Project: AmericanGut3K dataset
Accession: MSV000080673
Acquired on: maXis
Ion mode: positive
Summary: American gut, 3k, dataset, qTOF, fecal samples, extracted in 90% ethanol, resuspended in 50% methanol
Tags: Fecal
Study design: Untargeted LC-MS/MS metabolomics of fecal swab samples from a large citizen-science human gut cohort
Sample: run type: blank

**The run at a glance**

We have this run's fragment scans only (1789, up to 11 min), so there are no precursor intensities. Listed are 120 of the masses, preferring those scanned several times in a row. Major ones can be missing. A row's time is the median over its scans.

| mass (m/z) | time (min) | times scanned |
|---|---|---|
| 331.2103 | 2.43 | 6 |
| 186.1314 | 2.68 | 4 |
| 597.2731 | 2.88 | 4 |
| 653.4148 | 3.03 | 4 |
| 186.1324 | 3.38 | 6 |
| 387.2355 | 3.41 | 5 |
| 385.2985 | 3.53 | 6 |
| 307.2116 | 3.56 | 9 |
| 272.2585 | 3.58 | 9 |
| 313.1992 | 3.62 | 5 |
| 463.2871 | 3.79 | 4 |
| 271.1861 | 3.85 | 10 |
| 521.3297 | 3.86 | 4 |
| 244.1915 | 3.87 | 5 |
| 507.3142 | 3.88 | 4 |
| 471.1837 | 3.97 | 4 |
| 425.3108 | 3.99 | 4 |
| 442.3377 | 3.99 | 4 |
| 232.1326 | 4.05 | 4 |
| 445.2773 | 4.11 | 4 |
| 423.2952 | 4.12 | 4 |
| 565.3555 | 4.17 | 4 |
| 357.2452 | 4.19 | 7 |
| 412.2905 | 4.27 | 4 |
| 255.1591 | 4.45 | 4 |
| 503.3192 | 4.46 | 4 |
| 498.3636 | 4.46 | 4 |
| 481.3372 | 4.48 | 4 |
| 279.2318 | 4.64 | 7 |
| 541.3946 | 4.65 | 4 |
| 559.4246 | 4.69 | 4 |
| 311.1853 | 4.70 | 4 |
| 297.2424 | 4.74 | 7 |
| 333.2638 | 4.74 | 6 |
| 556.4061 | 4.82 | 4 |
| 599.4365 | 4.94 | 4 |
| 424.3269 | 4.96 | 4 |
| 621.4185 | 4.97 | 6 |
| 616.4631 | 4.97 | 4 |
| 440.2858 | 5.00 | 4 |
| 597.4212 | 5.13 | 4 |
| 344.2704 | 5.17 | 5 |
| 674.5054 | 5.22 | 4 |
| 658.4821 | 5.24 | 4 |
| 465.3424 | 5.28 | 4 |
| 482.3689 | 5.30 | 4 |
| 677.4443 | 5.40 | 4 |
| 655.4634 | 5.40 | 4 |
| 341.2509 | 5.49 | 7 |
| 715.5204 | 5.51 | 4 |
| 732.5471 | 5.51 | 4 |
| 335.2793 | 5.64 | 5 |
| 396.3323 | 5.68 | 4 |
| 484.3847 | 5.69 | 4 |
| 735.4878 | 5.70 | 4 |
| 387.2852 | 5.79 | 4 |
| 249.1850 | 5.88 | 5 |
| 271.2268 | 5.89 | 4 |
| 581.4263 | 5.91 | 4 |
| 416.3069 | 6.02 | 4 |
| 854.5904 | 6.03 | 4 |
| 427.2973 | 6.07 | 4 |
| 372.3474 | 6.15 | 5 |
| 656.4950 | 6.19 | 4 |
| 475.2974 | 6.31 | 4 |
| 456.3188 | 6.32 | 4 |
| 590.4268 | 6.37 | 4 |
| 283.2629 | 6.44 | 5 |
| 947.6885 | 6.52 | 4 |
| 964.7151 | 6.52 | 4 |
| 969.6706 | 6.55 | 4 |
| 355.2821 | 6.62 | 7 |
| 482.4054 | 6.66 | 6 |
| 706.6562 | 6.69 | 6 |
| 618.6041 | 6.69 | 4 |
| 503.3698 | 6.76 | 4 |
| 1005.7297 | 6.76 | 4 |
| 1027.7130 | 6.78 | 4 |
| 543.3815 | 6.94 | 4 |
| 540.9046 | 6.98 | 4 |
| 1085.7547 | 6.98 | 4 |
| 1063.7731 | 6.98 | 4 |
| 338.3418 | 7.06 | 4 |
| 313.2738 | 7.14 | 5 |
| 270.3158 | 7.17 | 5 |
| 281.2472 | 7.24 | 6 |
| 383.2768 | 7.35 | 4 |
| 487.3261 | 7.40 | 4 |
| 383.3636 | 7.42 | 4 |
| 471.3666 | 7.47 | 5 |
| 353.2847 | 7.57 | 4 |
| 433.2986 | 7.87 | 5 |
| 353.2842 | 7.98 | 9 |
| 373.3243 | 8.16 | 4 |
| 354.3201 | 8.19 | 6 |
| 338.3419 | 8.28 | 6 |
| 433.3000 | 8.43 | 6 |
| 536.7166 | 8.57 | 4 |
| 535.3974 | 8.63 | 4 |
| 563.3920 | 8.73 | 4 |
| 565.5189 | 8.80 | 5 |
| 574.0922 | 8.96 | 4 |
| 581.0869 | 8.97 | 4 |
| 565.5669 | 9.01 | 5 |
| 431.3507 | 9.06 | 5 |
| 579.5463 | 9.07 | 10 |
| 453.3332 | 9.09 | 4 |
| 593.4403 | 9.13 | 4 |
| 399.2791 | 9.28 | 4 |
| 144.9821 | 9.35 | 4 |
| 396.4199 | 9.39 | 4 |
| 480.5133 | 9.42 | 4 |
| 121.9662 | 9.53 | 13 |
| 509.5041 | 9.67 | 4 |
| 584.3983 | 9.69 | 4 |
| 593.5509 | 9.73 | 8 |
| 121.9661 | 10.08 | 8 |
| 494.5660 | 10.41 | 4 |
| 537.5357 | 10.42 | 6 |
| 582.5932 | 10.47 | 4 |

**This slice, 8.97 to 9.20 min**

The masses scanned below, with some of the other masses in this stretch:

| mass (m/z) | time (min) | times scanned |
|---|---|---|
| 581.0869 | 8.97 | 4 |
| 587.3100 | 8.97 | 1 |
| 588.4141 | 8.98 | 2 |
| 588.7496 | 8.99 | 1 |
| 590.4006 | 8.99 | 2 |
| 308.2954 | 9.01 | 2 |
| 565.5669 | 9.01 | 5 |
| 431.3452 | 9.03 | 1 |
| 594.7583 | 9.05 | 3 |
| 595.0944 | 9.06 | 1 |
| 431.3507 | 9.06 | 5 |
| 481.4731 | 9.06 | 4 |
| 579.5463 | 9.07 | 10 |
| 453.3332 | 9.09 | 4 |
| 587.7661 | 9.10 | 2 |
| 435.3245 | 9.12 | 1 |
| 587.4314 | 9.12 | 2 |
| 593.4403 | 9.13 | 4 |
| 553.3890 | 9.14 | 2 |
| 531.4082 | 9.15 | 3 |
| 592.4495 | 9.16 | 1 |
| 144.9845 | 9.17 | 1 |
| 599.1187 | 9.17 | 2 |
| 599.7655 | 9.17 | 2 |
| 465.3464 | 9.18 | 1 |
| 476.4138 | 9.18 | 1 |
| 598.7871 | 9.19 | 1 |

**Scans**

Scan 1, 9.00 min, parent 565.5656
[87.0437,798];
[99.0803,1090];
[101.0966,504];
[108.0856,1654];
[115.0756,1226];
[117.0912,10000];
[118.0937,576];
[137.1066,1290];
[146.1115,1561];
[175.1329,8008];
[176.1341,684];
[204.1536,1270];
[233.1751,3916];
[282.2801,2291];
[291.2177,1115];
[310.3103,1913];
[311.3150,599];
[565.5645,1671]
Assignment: Assigned product ions: 310.3103 C20H40NO+, 282.2801 C18H36NO+, 137.1066 C8H13N2+, 117.0912 C6H13O2+. Likely N-[2-(hexadecanoylamino)ethyl]octadecanamide, CCCCCCCCCCCCCCCCCC(=O)NCCNC(=O)CCCCCCCCCCCCCCC or a close isomer (C36H72N2O2, [M+H]+). Estimated probability 0.72.

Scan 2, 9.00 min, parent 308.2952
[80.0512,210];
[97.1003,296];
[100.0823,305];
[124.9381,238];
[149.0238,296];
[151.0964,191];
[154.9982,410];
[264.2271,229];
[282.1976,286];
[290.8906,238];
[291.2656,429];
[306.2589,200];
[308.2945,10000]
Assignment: Ion formula probably C20H38NO+.

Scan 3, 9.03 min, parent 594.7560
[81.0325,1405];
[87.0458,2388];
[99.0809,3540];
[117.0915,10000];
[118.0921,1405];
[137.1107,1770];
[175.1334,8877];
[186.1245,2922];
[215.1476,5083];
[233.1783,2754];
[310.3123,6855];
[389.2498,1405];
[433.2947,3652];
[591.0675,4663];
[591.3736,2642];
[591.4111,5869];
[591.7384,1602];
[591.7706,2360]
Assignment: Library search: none. Formula: undetermined. Low-mass fragments fit 117.0915 C6H13O2+, 99.0809 C6H11O+.

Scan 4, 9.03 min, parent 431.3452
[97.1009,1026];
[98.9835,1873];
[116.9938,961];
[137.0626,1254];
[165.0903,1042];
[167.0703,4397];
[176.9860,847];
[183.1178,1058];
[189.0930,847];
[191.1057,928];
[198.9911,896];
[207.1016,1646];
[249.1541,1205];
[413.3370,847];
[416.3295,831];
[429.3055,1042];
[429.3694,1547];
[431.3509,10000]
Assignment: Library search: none. Formula: undetermined. Low-mass fragments fit 97.1009 C7H13+.

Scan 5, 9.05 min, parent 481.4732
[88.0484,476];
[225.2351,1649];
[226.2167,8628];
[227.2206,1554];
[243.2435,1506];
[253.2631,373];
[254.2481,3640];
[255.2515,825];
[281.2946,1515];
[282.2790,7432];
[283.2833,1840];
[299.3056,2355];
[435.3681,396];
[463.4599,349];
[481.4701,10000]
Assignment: Fragment formulas: 299.3056 C18H39N2O+, 282.2790 C18H36NO+, 281.2946 C18H37N2+, 254.2481 C16H32NO+, 243.2435 C14H31N2O+, 226.2167 C14H28NO+. Ion C30H61N2O2+, likely [M+H]+ of C30H60N2O2; structure open. Estimated probability 0.94.
Ranked candidates for C30H60N2O2 [M+H]+: 0.18 CCCCCCCCCCCCCCCC(=O)NCCNC(=O)CCCCCCCCCCC (in silico); 0.82 none of these

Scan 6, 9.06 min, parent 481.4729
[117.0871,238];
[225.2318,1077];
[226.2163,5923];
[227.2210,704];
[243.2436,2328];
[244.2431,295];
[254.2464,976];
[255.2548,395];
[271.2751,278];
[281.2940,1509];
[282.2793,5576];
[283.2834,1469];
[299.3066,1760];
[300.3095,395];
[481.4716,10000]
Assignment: Fragments: 299.3066 C18H39N2O+, 282.2793 C18H36NO+, 243.2436 C14H31N2O+, 226.2163 C14H28NO+. Ion C30H61N2O2+, likely [M+H]+ of C30H60N2O2; structure open. Estimated probability 0.95.
Ranked candidates for C30H60N2O2 [M+H]+: 0.18 CCCCCCCCCCCCCCCC(=O)NCCNC(=O)CCCCCCCCCCC (in silico); 0.82 none of these

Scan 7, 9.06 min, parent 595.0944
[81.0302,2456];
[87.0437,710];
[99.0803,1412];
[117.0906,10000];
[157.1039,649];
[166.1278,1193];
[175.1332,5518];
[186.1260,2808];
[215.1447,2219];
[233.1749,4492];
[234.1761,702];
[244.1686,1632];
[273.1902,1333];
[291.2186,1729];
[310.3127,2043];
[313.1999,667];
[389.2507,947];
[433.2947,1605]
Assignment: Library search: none. Formula: undetermined. Low-mass fragments fit 87.0437 C4H7O2+.

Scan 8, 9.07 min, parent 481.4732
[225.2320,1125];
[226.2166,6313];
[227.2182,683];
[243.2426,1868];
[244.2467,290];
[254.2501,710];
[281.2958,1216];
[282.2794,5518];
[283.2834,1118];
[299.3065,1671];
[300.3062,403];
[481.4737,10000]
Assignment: Fragments: 299.3065 C18H39N2O+, 282.2794 C18H36NO+, 281.2958 C18H37N2+, 243.2426 C14H31N2O+, 226.2166 C14H28NO+, 225.2320 C14H29N2+. Ion C30H61N2O2+, likely [M+H]+ of C30H60N2O2; structure open. Estimated probability 0.97.
Ranked candidates for C30H60N2O2 [M+H]+: 0.18 CCCCCCCCCCCCCCCC(=O)NCCNC(=O)CCCCCCCCCCC (in silico); 0.82 none of these

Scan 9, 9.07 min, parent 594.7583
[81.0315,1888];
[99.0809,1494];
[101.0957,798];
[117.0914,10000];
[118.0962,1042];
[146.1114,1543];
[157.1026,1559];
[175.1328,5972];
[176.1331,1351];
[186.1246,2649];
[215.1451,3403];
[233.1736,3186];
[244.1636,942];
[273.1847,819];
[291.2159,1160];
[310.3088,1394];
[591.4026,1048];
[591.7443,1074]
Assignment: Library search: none. Formula: undetermined. Low-mass fragments fit 117.0914 C6H13O2+, 99.0809 C6H11O+.

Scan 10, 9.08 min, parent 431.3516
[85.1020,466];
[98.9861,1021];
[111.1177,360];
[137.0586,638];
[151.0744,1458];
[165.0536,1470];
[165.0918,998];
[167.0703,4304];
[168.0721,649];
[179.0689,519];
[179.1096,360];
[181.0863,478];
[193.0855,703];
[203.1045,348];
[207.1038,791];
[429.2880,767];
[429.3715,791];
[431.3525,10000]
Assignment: Ion formula probably C28H47O3+. This scan alone may not settle the call. Estimated probability 0.88.

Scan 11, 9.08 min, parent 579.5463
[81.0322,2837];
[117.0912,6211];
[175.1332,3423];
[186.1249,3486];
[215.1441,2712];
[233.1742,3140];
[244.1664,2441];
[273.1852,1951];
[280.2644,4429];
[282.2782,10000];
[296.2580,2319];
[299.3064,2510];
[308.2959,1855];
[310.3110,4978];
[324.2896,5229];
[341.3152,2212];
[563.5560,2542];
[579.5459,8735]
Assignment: Ion C36H71N2O3+, likely [M+H]+ of C36H70N2O3; structure open. This scan alone may not settle the call. Estimated probability 0.78.
Ranked candidates for C36H70N2O3 [M+H]+: 0.10 CCCCCCCCCCCCCCCC(=O)NCCN(C(C)=O)C(=O)CCCCCCCCCCCCCCC (in silico); 0.90 none of these

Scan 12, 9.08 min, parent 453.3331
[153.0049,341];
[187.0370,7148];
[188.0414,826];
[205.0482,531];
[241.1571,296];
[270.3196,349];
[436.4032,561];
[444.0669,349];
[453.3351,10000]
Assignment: Ion formula probably C30H45O3+. This scan alone may not settle the call.

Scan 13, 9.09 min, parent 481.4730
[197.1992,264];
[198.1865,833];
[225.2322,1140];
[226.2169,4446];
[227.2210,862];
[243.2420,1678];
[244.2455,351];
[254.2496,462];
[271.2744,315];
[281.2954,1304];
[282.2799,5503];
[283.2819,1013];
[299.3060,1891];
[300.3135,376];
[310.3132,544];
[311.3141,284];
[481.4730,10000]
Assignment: Fragment formulas: 299.3060 C18H39N2O+, 282.2799 C18H36NO+, 243.2420 C14H31N2O+, 226.2169 C14H28NO+. Ion C30H61N2O2+, likely [M+H]+ of C30H60N2O2; structure open. Estimated probability 0.96.
Ranked candidates for C30H60N2O2 [M+H]+: 0.18 CCCCCCCCCCCCCCCC(=O)NCCNC(=O)CCCCCCCCCCC (in silico); 0.82 none of these

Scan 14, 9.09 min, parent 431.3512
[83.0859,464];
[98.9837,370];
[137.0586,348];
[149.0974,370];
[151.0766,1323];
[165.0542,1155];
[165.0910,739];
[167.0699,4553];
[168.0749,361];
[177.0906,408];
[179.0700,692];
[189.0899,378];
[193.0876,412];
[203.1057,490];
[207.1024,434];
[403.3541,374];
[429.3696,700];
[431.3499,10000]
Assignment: Peaks explained: 203.1057 C13H15O2+, 179.0700 C10H11O3+, 167.0699 C9H11O3+, 165.0910 C10H13O2+, 165.0542 C9H9O3+, 83.0859 C6H11+. Ion formula probably C28H47O3+. Estimated probability 0.72.

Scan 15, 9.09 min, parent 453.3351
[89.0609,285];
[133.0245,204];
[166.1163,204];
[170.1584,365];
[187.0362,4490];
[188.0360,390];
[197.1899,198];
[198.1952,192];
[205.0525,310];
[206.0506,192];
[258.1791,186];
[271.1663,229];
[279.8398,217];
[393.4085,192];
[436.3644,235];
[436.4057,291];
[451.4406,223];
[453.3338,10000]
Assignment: Ion formula probably C28H46NaO3+. Another ion of the same compound would help confirm this. Estimated probability 0.69.

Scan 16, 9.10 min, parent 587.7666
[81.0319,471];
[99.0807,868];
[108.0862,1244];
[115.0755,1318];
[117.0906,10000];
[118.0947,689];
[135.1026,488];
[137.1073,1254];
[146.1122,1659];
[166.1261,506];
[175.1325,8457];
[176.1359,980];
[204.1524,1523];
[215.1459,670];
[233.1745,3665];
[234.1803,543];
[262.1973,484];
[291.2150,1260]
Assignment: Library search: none. Formula: undetermined. Low-mass fragments fit 137.1073 C8H13N2+, 115.0755 C6H11O2+, 99.0807 C6H11O+.

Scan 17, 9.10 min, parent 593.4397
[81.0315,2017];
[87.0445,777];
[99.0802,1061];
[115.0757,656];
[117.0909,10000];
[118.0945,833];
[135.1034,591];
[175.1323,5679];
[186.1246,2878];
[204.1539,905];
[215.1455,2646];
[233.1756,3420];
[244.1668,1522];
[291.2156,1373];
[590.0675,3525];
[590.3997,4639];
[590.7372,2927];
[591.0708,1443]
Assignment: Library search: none. Formula: undetermined. Low-mass fragments fit 115.0757 C6H11O2+, 87.0445 C4H7O2+.

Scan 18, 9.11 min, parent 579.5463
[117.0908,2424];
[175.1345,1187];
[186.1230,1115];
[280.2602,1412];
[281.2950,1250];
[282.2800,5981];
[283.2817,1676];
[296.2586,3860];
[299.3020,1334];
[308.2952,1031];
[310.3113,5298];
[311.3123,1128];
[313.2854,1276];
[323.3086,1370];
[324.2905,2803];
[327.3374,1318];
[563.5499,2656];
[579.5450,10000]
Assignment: Assigned product ions: 327.3374 C20H43N2O+, 324.2905 C20H38NO2+, 310.3113 C20H40NO+, 296.2586 C18H34NO2+, 282.2800 C18H36NO+, 117.0908 C6H13O2+. Ion C36H71N2O3+, likely [M+H]+ of C36H70N2O3; structure open. Estimated probability 0.76.
Ranked candidates for C36H70N2O3 [M+H]+: 0.15 CCCCCCCCCCCCCCCC(=O)NCCN(C(C)=O)C(=O)CCCCCCCCCCCCCCC (in silico); 0.85 none of these

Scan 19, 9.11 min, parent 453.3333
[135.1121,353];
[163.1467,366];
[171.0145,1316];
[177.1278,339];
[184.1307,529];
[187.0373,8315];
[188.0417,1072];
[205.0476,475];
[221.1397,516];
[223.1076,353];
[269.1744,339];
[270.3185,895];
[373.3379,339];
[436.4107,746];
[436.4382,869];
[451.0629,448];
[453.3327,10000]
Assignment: Ion formula probably C30H45O3+. This scan alone may not settle the call.

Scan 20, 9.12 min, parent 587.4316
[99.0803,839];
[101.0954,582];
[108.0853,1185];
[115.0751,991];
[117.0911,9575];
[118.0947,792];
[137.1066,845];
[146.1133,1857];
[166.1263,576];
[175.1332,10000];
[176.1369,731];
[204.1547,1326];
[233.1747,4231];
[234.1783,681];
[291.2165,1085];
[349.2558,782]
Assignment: Ion formula probably C36H59O6+. This scan alone may not settle the call. Estimated probability 0.82.

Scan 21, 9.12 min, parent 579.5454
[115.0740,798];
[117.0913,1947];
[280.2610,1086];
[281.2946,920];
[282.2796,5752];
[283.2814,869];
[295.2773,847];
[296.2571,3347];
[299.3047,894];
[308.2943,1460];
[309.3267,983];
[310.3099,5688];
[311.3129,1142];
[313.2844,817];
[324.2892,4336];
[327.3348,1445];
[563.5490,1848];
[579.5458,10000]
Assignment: Fragments: 324.2892 C20H38NO2+, 310.3099 C20H40NO+, 282.2796 C18H36NO+. Ion C36H71N2O3+, likely [M+H]+ of C36H70N2O3; structure open. Estimated probability 0.76.
Ranked candidates for C36H70N2O3 [M+H]+: 0.15 CCCCCCCCCCCCCCCC(=O)NCCN(C(C)=O)C(=O)CCCCCCCCCCCCCCC (in silico); 0.85 none of these

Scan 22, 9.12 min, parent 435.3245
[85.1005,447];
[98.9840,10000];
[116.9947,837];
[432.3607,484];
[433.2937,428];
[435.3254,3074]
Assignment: Peaks explained: 98.9840 H4O4P+, 85.1005 C6H13+. Ion formula probably C23H48O5P+. Estimated probability 0.60.

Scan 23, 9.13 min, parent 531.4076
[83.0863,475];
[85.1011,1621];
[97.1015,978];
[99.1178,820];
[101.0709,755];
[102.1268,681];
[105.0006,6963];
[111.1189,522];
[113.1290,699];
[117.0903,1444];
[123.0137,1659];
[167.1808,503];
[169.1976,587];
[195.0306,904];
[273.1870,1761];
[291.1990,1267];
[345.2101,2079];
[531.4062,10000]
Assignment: Assigned product ions: 345.2101 C18H33O4S+, 273.1870 C15H29O2S+, 105.0006 C3H5O2S+, 85.1011 C6H13+. C30H58O5S, [M+H]+: CCCCCCCCCCCCOC(=O)CCSCCC(=O)OCCCCCCC(O)CCCCC or an isomer (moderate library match). Branching and double-bond position are not determined by this spectrum.

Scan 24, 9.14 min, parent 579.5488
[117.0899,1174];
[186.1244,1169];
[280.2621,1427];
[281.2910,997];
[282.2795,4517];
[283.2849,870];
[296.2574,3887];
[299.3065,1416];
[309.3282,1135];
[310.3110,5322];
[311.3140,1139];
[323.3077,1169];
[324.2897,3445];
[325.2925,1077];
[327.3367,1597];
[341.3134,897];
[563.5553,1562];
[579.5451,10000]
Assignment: Fragment formulas: 327.3367 C20H43N2O+, 324.2897 C20H38NO2+, 310.3110 C20H40NO+, 296.2574 C18H34NO2+, 282.2795 C18H36NO+, 280.2621 C18H34NO+. Ion C36H71N2O3+, likely [M+H]+ of C36H70N2O3; structure open. Estimated probability 0.77.
Ranked candidates for C36H70N2O3 [M+H]+: 0.13 CCCCCCCCCCCCCCCC(=O)NCCN(C(C)=O)C(=O)CCCCCCCCCCCCCCC (in silico); 0.03 CCCCCCCCCCCCCCCC(=O)N(CCNC(C)=O)C(=O)CCCCCCCCCCCCCCC (in silico); 0.84 none of these

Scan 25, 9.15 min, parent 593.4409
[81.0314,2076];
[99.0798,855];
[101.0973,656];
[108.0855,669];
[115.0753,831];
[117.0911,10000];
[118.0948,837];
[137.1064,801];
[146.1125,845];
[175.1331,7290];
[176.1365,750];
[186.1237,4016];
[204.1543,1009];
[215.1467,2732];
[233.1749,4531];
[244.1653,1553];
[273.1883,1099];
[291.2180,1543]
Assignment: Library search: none. Formula: undetermined. Low-mass fragments fit 137.1064 C8H13N2+, 117.0911 C6H13O2+.

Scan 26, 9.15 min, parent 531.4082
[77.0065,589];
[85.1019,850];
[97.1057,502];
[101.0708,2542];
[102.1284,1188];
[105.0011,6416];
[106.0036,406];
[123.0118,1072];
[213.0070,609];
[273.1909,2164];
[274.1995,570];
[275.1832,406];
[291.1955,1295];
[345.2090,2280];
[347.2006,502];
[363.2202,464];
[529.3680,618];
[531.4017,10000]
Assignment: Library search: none. Formula: undetermined. Low-mass fragments fit 102.1284 C6H16N+, 101.0708 C4H9N2O+, 85.1019 C6H13+.

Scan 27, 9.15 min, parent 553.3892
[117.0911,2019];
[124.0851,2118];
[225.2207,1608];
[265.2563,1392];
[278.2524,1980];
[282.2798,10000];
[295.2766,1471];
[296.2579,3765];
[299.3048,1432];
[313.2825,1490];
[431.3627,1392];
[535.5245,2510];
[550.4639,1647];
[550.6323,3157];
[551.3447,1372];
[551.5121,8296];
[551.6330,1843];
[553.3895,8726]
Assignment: Appears at about the same time as scan 23, and together they fit one molecule, C30H58O5S, as [M+H]+ there and [M+Na]+ here. So this ion is probably C30H58NaO5S+.

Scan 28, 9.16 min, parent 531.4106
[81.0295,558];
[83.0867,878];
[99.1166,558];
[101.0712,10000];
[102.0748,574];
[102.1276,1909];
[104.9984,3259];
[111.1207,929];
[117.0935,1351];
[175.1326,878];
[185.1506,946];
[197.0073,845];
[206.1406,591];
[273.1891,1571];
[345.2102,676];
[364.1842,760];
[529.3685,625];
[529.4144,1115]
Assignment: Composition C30H59O5S+; not identified further. This scan alone may not settle the call. Much of the strong signal is not assigned to this ion.

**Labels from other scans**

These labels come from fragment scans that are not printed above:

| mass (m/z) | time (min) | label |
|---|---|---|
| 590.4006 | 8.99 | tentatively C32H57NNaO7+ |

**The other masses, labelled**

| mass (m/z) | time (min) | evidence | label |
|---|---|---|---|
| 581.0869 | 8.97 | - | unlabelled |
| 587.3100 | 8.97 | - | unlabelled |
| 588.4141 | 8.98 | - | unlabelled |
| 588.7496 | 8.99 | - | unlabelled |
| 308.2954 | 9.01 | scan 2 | tentatively C20H38NO+ |
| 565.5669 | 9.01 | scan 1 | likely N-[2-(hexadecanoylamino)ethyl]octadecanamide or an isomer, C36H72N2O2 [M+H]+, usually a lab contaminant |
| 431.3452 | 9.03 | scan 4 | unlabelled |
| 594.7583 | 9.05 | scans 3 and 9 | unlabelled |
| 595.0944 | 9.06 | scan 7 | unlabelled |
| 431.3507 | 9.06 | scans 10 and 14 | tentatively C28H47O3+ |
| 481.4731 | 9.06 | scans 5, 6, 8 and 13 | probably C30H60N2O2 [M+H]+ |
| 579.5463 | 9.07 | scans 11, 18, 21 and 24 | probably C36H70N2O3 [M+H]+ |
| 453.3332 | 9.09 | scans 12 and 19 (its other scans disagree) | tentatively C30H45O3+ |
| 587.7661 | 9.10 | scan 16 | unlabelled |
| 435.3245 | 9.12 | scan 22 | tentatively C23H48O5P+ |
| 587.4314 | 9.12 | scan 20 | tentatively C36H59O6+ |
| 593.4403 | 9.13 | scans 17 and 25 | unlabelled |
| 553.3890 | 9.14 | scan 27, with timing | probably [M+Na]+ of the molecule that gives 531.4082 (tentatively CCCCCCCCCCCCOC(=O)CCSCCC(=O)OCCCCCCC(O)CCCCC or an isomer), usually a lab contaminant |
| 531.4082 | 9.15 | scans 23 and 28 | tentatively CCCCCCCCCCCCOC(=O)CCSCCC(=O)OCCCCCCC(O)CCCCC or an isomer, C30H58O5S [M+H]+, usually a lab contaminant |
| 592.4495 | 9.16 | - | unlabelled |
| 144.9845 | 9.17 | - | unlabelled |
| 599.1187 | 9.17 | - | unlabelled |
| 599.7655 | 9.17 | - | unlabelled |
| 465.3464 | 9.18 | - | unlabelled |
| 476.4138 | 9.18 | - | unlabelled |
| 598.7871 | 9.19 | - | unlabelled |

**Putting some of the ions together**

- At 9.15 min, 2 masses probably come from one molecule, tentatively CCCCCCCCCCCCOC(=O)CCSCCC(=O)OCCCCCCC(O)CCCCC or an isomer (C30H58O5S), usually a lab contaminant: 531.4082 [M+H]+ and 553.3890 [M+Na]+.